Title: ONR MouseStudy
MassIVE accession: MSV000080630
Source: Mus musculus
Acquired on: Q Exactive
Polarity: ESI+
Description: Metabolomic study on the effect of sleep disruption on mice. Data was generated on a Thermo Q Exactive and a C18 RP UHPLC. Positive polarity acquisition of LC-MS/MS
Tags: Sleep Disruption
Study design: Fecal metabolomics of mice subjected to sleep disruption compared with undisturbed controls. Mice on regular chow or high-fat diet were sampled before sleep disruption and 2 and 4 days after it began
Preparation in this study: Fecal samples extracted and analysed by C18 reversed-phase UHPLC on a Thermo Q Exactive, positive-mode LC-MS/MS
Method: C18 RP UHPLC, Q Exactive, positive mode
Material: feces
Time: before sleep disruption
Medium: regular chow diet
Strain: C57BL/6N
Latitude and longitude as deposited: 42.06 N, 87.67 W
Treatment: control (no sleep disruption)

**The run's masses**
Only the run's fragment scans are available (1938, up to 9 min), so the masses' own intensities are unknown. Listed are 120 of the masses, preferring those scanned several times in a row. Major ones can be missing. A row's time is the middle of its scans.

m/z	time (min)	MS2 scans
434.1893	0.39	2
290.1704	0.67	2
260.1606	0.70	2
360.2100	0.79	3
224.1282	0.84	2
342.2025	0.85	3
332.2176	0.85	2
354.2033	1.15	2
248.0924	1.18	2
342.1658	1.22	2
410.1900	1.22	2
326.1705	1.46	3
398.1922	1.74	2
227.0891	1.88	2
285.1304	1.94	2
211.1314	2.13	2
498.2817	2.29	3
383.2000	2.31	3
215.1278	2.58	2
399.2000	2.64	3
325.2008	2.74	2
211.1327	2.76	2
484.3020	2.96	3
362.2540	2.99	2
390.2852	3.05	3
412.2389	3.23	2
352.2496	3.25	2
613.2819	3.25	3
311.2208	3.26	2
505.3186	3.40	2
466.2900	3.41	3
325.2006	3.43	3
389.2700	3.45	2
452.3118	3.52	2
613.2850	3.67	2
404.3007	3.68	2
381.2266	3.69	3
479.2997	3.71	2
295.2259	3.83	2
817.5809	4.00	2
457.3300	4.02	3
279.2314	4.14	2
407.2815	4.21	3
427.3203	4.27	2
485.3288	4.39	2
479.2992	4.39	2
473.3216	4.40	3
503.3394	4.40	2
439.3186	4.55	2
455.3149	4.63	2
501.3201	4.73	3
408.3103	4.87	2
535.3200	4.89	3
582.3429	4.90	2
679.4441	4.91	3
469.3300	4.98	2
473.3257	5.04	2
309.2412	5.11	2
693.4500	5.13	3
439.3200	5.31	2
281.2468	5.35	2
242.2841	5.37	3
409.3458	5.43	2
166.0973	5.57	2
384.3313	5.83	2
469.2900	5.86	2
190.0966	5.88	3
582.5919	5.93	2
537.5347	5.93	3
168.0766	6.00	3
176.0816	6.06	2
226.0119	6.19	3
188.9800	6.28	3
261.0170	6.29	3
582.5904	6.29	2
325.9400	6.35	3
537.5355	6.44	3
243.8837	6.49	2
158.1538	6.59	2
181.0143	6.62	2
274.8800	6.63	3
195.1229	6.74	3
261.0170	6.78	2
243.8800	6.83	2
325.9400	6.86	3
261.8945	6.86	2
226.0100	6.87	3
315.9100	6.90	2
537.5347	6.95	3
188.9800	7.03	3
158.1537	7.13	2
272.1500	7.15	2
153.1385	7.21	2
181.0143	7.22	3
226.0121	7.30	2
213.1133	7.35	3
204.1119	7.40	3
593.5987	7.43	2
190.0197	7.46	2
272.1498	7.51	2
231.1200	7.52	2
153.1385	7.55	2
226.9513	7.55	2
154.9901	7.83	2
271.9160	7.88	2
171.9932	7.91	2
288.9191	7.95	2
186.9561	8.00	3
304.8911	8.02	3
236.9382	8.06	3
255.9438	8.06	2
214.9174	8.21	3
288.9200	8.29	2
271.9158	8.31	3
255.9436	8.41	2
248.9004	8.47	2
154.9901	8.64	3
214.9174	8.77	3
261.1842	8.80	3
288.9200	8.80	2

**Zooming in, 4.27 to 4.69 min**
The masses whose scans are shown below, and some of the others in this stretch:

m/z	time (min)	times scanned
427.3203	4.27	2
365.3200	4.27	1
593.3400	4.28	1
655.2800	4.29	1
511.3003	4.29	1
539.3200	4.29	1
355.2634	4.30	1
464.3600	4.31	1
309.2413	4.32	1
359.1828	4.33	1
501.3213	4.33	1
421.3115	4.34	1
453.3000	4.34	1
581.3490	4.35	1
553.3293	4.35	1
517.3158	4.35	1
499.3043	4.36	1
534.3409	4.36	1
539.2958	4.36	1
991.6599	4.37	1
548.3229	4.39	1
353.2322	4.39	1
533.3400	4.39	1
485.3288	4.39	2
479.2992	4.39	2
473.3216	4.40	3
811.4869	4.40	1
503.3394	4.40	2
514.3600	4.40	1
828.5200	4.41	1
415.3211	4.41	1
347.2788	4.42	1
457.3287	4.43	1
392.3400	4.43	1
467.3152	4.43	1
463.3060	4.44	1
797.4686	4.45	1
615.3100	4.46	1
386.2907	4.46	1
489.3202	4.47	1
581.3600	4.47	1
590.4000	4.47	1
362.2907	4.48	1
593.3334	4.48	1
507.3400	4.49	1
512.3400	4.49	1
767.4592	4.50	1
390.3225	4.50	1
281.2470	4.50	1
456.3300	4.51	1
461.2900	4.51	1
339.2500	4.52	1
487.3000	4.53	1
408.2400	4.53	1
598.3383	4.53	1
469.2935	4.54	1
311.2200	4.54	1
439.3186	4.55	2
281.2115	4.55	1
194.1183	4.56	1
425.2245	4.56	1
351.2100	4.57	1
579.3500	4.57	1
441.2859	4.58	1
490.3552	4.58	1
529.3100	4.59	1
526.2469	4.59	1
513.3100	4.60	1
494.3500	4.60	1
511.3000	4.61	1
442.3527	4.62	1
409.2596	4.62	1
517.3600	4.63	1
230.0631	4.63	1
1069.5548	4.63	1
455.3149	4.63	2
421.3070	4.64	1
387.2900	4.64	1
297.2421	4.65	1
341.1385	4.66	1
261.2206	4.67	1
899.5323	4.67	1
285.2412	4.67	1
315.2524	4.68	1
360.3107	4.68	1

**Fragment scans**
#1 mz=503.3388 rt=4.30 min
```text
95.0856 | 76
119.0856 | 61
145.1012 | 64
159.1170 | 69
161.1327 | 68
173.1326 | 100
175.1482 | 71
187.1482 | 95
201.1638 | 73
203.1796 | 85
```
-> C30H46O6, [M+H]+: ilexgeninA or an isomer (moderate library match). CC1CCC2(C(=O)O)CCC3(C)C(=CCC4C5(C)CCC(O)C(C)(C(=O)O)C5CCC43C)C2C1(C)O. Compound class: Lipids and lipid-like molecules / Prenol lipids.

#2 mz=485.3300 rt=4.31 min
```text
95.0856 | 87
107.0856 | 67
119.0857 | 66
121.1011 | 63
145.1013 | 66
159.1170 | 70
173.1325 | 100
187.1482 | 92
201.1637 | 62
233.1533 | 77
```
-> By mass alone: 173.1325 C13H17+, 159.1170 C12H15+, 119.0857 C9H11+, 107.0856 C8H11+, 95.0856 C7H11+. Tentative formulas, best first: C23H49O10+ 0.62. If right, neutral C23H48O10, [M+H]+.

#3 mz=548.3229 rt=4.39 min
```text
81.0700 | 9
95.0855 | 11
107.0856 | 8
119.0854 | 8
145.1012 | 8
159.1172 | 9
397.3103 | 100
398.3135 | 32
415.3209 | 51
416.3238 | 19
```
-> Ion C27H50NO8S+, likely [M+NH4]+ of C27H46O8S; structure open.

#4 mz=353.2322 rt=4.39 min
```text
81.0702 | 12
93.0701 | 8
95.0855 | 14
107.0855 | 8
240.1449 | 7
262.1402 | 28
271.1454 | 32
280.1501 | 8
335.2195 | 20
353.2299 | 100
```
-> Ion C18H34NaO5+, likely [M+Na]+ of C18H34O5; structure open.

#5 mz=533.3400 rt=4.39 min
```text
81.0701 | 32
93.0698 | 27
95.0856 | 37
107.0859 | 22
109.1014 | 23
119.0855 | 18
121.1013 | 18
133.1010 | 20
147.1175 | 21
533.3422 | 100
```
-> By mass alone: 109.1014 C8H13+, 107.0859 C8H11+, 95.0856 C7H11+, 93.0698 C7H9+, 81.0701 C6H9+. Tentative formulas, best first: C30H49N2O4S+ 0.29.

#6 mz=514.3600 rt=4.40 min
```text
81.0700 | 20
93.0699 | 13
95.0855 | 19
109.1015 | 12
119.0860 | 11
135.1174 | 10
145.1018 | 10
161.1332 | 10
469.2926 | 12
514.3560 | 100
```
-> By mass alone: 119.0860 C9H11+, 109.1015 C8H13+, 95.0855 C7H11+, 93.0699 C7H9+, 81.0700 C6H9+.

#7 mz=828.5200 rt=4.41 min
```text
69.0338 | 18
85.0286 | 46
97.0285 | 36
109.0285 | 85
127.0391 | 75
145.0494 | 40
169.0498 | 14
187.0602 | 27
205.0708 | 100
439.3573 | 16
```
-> By mass alone: 85.0286 C4H5O2+, 69.0338 C4H5O+.

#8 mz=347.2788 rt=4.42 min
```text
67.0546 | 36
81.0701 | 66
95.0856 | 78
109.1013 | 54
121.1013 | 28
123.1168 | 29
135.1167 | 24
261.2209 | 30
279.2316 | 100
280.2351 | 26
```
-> Fragments: 279.2316 C18H31O2+, 95.0856 C7H11+. Ion C19H39O5+, likely [M+H]+ of C19H38O5; structure open. Likely class: Fatty Acyls.
Possible structures for C19H38O5 [M+H]+ (probability):
- 4% methyl 9,10,18-trihydroxyoctadecanoate, COC(=O)CCCCCCCC(O)C(O)CCCCCCCCO
- 4% 9,18-dihydroxy-10-methoxyoctadecanoic acid, COC(CCCCCCCCO)C(O)CCCCCCCC(=O)O
- 4% 10,18-dihydroxy-9-methoxyoctadecanoic acid, COC(CCCCCCCC(=O)O)C(O)CCCCCCCCO
- 88% none of these

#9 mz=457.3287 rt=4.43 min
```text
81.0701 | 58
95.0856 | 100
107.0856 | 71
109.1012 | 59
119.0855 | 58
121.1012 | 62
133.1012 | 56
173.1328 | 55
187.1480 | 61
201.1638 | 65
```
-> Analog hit: Asiatic Acid | CC1CCC2(C(=O)O)CCC3(C)C(=CCC4C5(C)CC(O)C(O)C(C)(CO)C5CCC43C)C2C1C | [M+H-H2O]+ | delta -14.0157 | -CH2. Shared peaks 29, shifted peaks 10. Ion formula C29H45O4+. Treat the relationship as a lead only.

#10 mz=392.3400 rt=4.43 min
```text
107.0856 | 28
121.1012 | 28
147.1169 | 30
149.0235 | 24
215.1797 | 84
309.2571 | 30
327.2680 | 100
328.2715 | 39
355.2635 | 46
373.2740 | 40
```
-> By mass alone: 147.1169 C11H15+, 107.0856 C8H11+.

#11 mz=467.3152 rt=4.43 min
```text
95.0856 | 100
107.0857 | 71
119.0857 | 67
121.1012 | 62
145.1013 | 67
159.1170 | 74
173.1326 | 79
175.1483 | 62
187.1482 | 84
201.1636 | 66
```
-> Comes out with scan 1, and together they fit one molecule, C30H46O6, as [M+H]+ there and [M+H-2H2O]+ here. The ion is then C30H43O4+.

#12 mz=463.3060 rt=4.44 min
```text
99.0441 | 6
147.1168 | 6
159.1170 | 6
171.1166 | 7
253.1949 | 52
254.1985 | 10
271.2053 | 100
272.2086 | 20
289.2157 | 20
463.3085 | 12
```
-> Ion C27H43O6+, likely [M+H]+ of C27H42O6; structure open.

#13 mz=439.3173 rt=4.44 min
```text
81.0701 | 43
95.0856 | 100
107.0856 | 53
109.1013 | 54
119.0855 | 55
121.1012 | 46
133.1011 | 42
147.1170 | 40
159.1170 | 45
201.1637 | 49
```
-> Composition C29H43O3+; not identified further.

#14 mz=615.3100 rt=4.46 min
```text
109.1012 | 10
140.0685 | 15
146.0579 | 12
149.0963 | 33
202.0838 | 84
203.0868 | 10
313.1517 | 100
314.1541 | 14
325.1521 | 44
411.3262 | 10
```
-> Peaks explained: 202.0838 C10H13NNaO2+, 149.0963 C10H13O+, 146.0579 C7H9NNaO+, 140.0685 C5H11NNaO2+, 109.1012 C8H13+. Ion C33H44N4NaO6+, likely [M+Na]+ of C33H44N4O6; structure open.
Possible structures for C33H44N4O6 [M+Na]+ (probability):
- 50% Urobilinogen, CCC1=C(C)C(Cc2[nH]c(Cc3[nH]c(CC4NC(=O)C(C)=C4CC)c(C)c3CCC(=O)O)c(CCC(=O)O)c2C)NC1=O
- 8% CCC1=C(C)C(Cc2[nH]c(Cc3[nH]c(CC4NC(=O)C(CC)=C4C)c(C)c3CCC(=O)O)c(CCC(=O)O)c2C)NC1=O
- 42% none of these

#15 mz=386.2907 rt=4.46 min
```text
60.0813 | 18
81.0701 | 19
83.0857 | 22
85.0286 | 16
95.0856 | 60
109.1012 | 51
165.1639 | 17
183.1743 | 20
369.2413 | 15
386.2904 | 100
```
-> Ion C21H40NO5+, likely [M+H]+ of C21H39NO5; structure open.

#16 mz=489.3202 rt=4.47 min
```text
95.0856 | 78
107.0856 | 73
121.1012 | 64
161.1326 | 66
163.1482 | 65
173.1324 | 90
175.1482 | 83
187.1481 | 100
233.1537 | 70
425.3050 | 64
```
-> Assigned product ions: 187.1481 C14H19+, 175.1482 C13H19+, 173.1324 C13H17+. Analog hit: ilexgeninA | CC1CCC2(C(=O)O)CCC3(C)C(=CCC4C5(C)CCC(O)C(C)(C(=O)O)C5CCC43C)C2C1(C)O | [M+H]+ | delta -14.0157 | -CH2. 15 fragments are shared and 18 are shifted. Ion C29H45O6+, neutral C29H44O6. The scaffold is a hypothesis.

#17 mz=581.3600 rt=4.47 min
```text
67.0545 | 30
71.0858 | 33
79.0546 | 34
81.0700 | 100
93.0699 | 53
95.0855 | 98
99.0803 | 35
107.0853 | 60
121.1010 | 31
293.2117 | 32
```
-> By mass alone: 107.0853 C8H11+, 95.0855 C7H11+, 93.0699 C7H9+, 81.0700 C6H9+, 79.0546 C6H7+.

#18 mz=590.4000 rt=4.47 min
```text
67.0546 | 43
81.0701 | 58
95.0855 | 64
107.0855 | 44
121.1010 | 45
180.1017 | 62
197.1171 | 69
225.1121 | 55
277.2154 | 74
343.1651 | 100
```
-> By mass alone: 107.0855 C8H11+, 95.0855 C7H11+, 81.0701 C6H9+, 67.0546 C5H7+. Tentative formulas, best first: C29H56N3O9+ 0.24.

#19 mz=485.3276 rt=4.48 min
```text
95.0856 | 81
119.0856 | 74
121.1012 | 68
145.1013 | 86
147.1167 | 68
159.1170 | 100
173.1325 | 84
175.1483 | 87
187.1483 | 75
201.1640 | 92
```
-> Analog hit: Asiatic Acid | CC1CCC2(C(=O)O)CCC3(C)C(=CCC4C5(C)CC(O)C(O)C(C)(CO)C5CCC43C)C2C1C | [M+H-H2O]+ | delta +13.9793 | +O -H2. 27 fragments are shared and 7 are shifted. Ion formula C30H45O5+. Reads as CH2 oxidized to a carbonyl. The link is tentative.

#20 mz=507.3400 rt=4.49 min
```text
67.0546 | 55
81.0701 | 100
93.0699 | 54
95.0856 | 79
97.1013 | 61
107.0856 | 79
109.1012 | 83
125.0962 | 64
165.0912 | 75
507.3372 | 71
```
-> By mass alone: 109.1012 C8H13+, 107.0856 C8H11+, 97.1013 C7H13+, 95.0856 C7H11+, 81.0701 C6H9+.

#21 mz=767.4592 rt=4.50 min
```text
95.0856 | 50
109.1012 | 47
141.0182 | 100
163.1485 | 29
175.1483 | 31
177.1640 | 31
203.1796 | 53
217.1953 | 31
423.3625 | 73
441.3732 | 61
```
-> Likely Soyasaponin IV, CC1(C)CC(O)C2(C)CCC3(C)C(=CCC4C5(C)CCC(OC6OC(C(=O)O)C(O)C(O)C6OC6OCC(O)C(O)C6O)C(C)(CO)C5CCC43C)C2C1 or a close isomer (C41H66O13, [M+H]+). Likely class: Prenol lipids.
Possible structures for C41H66O13 [M+H]+ (probability):
- 18% Soyasaponin IV, CC1(C)CC(O)C2(C)CCC3(C)C(=CCC4C5(C)CCC(OC6OC(C(=O)O)C(O)C(O)C6OC6OCC(O)C(O)C6O)C(C)(CO)C5CCC43C)C2C1
- 82% none of these

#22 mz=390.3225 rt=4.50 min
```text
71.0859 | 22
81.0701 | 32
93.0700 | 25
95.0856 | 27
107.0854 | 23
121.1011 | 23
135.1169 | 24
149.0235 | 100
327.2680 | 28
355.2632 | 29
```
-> By mass alone: 135.1169 C10H15+, 107.0854 C8H11+, 95.0856 C7H11+, 93.0700 C7H9+, 81.0701 C6H9+.

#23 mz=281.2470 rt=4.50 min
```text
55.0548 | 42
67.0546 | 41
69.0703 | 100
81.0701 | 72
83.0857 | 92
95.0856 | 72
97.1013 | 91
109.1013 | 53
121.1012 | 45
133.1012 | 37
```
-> Composition C18H33O2+; not identified further. Likely class: Fatty Acyls.

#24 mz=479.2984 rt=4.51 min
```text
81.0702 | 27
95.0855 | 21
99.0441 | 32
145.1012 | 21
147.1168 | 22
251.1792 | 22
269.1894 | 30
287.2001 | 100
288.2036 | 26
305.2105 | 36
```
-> Ion C27H43O7+, likely [M+H]+ of C27H42O7; structure open. Likely class: Steroids and steroid derivatives.

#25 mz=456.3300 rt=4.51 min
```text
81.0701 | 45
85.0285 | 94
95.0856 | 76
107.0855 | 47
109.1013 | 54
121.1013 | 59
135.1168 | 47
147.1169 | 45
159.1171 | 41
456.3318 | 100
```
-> [M+H]+ of CAR 18:2;O2, C25H45NO6 (rule-based lipid annotation).

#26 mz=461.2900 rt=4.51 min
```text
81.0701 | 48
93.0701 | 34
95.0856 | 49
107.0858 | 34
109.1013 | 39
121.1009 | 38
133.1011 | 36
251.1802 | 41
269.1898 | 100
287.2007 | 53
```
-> Fragments: 287.2007 C19H27O2+, 269.1898 C19H25O+. Ion C27H41O6+, likely [M+H]+ of C27H40O6; structure open. Likely class: Steroids and steroid derivatives.

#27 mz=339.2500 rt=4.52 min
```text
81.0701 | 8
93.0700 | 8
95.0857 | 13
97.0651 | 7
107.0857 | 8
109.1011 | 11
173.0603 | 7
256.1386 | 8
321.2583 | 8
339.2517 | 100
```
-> Ion C18H36NaO4+, likely [M+Na]+ of C18H36O4; structure open. Another ion of the same compound would help confirm this.

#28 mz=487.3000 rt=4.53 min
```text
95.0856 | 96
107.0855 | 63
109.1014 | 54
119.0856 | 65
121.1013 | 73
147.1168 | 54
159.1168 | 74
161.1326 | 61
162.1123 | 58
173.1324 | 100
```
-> By mass alone: 173.1324 C13H17+, 159.1168 C12H15+, 119.0856 C9H11+, 107.0855 C8H11+, 95.0856 C7H11+. Tentative formulas, best first: C24H43N2O8+ 0.16. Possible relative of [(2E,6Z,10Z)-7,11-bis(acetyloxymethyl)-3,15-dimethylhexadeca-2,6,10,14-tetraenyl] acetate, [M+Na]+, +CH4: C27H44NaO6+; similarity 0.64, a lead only.

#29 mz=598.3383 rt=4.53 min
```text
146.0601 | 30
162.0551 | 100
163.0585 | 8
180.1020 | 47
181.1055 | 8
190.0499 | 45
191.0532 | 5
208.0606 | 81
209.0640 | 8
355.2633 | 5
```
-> Tentative formulas, best first: C31H52NO8S+ 0.19.

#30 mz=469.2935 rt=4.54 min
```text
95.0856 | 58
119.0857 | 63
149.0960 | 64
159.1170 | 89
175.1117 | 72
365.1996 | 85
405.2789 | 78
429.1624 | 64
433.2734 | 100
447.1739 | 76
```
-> Composition C29H41O5+; not identified further.

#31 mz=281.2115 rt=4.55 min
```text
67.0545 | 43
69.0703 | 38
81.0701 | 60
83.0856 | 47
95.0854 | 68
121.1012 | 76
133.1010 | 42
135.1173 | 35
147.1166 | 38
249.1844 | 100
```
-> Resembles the [M+H]+ spectrum of FA 18:3;O (m/z 295.2268); the precursor differs by -CH2. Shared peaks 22, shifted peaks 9. Ion C17H29O3+, neutral C17H28O3. Treat the relationship as a lead only.

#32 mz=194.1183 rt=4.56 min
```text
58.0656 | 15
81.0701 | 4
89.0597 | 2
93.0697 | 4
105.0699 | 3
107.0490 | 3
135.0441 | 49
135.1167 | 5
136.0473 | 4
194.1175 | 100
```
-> Composition C11H16NO2+; not identified further.

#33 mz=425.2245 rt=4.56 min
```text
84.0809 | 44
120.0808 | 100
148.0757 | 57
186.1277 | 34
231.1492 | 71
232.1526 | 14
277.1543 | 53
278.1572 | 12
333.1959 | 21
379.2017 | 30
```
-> By mass alone: 120.0808 C8H10N+, 84.0809 C5H10N+.

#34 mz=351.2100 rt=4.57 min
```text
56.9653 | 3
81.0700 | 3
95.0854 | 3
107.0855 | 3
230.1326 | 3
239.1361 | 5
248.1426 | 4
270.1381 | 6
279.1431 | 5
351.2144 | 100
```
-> By mass alone: 107.0855 C8H11+, 95.0854 C7H11+, 81.0700 C6H9+.

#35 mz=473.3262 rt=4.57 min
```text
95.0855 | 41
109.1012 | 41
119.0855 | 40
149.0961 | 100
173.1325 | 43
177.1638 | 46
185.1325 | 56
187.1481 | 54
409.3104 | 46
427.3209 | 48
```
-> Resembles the [M+H]+ spectrum of Platanic acid (CC(=O)C1CCC2(C(=O)O)CCC3(C)C(CCC4C5(C)CCC(O)C(C)(C)C5CCC43C)C12, m/z 459.3469); the precursor differs by +O -H2. (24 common, 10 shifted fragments) Likely C29H44O5, observed as [M+H]+. The scaffold is a hypothesis.

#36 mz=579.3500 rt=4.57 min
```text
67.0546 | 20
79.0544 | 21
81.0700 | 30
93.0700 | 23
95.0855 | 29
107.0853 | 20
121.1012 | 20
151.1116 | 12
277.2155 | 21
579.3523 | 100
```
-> By mass alone: 95.0855 C7H11+, 93.0700 C7H9+, 81.0700 C6H9+, 79.0544 C6H7+, 67.0546 C5H7+.

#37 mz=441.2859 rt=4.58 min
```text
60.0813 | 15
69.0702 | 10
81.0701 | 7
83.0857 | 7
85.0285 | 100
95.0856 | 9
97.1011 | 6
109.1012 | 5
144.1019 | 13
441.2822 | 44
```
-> By mass alone: 95.0856 C7H11+, 85.0285 C4H5O2+, 81.0701 C6H9+, 69.0702 C5H9+, 60.0813 C3H10N+. Tentative formulas, best first: C25H37N4O3+ 0.12.

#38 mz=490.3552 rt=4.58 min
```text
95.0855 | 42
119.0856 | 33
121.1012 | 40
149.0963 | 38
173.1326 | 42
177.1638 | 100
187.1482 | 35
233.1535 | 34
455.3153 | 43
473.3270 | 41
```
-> Ion C29H48NO5+, likely [M+NH4]+ of C29H44O5; structure open.

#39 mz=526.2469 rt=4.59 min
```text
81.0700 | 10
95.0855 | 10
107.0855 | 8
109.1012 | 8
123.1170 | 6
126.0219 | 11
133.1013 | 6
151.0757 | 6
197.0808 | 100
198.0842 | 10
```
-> Ion formula probably C26H40NO8S+. This scan alone may not settle the call.
Possible structures for C26H39NO8S [M+H]+ (probability):
- 10% COc1c(O)c(C)c(CC=C(C)CCC=C(C)CCC=C(C)C(=O)NCCS(=O)(=O)O)c(O)c1OC (in silico)
- 90% none of these

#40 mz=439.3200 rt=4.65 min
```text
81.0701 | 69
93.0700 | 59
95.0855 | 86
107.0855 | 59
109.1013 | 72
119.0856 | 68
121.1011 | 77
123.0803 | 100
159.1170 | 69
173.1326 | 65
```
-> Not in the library, but it fragments like a known compound (CC(=CCCC(C)C1CCC2(C)C3=CCC4C(C)(C)C(=O)CCC4(C)C3CCC12C)C(=O)O) offset by -16.0313 = -CH4. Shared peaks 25, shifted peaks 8. Ion C29H43O3+, neutral C29H42O3. The scaffold is a hypothesis.

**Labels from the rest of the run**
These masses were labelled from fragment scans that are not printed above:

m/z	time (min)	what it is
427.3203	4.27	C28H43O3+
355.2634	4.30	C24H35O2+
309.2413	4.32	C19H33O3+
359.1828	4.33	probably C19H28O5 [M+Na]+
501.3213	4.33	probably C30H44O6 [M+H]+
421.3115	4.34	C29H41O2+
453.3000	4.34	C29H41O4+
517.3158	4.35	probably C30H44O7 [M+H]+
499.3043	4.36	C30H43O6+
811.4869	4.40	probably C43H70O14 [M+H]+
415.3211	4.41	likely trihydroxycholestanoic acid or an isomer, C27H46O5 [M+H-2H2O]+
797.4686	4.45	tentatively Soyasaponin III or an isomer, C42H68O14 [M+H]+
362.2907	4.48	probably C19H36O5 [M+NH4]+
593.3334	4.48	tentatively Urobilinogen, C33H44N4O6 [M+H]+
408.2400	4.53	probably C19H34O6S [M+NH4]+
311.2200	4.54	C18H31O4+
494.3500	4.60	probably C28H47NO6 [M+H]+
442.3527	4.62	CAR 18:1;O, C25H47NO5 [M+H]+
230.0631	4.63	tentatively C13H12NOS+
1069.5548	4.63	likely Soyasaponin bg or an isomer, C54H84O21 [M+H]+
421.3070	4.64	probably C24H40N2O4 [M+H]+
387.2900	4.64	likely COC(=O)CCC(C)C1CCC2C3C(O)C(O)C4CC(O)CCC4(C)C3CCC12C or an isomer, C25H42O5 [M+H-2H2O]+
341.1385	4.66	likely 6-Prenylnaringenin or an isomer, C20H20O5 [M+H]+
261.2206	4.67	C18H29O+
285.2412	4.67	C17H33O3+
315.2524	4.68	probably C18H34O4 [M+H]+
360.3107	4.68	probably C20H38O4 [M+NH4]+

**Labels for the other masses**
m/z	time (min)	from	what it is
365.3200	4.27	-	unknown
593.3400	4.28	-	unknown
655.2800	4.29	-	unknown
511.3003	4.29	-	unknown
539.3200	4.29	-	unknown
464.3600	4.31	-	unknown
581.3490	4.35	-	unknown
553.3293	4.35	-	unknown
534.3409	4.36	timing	probably [M+NH4]+ of the molecule that gives 517.3158 (C30H44O7)
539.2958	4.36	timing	probably [M+Na]+ of the molecule that gives 517.3158 (C30H44O7)
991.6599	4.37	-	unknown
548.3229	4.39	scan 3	probably C27H46O8S [M+NH4]+
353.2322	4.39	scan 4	probably C18H34O5 [M+Na]+
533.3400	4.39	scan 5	unknown
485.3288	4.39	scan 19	C30H45O5+
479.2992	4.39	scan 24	probably C27H42O7 [M+H]+
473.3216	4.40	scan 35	probably C29H44O5 [M+H]+
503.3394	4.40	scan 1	tentatively ilexgeninA or an isomer, C30H46O6 [M+H]+
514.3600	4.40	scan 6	unknown
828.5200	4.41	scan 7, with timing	probably [M+NH4]+ of the molecule that gives 811.4869 (C43H70O14)
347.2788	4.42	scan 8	probably C19H38O5 [M+H]+
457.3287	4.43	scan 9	C29H45O4+
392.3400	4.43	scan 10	unknown
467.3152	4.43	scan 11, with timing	probably [M+H-2H2O]+ of the molecule that gives 503.3394 (tentatively ilexgeninA or an isomer)
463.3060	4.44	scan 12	probably C27H42O6 [M+H]+
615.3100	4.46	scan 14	probably C33H44N4O6 [M+Na]+
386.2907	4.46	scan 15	probably C21H39NO5 [M+H]+
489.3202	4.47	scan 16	probably C29H44O6 [M+H]+
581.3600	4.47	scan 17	unknown
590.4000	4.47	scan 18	unknown
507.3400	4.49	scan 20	unknown
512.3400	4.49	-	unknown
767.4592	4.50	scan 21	likely Soyasaponin IV or an isomer, C41H66O13 [M+H]+
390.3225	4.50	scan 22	unknown
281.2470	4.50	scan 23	C18H33O2+
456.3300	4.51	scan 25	CAR 18:2;O2, C25H45NO6 [M+H]+
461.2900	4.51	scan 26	probably C27H40O6 [M+H]+
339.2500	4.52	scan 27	probably C18H36O4 [M+Na]+
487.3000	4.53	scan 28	unknown
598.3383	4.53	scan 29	unknown
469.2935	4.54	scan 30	C29H41O5+
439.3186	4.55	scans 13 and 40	C29H43O3+
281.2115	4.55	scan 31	probably C17H28O3 [M+H]+
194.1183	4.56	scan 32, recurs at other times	C11H16NO2+ (perhaps background, or a peak's tail)
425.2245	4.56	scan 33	unknown
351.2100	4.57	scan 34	unknown
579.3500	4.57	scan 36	unknown
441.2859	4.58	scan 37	unknown
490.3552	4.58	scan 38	probably C29H44O5 [M+NH4]+
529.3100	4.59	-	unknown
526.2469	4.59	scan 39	tentatively C26H40NO8S+
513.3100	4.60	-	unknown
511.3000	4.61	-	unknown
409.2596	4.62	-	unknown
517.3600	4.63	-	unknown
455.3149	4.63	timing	probably [M+H-H2O]+ of the molecule that gives 490.3552 (C29H44O5)
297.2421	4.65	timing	probably [M+H-H2O]+ of the molecule that gives 315.2524 (C18H34O4)
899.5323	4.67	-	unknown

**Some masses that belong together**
- At 4.35 min, 3 masses probably come from one molecule, C30H44O7: 517.3158 [M+H]+, 539.2958 [M+Na]+ and 534.3409 [M+NH4]+.
- At 4.40 min, 2 masses probably come from one molecule, C43H70O14: 811.4869 [M+H]+ and 828.5200 [M+NH4]+.
- At 4.40 min, 2 masses probably come from one molecule, tentatively ilexgeninA or an isomer (C30H46O6): 503.3394 [M+H]+ and 467.3152 [M+H-2H2O]+.
- At 4.58 min, 2 masses probably come from one molecule, C29H44O5: 490.3552 [M+NH4]+ and 455.3149 [M+H-H2O]+.
- At 4.68 min, 2 masses probably come from one molecule, C18H34O4: 315.2524 [M+H]+ and 297.2421 [M+H-H2O]+.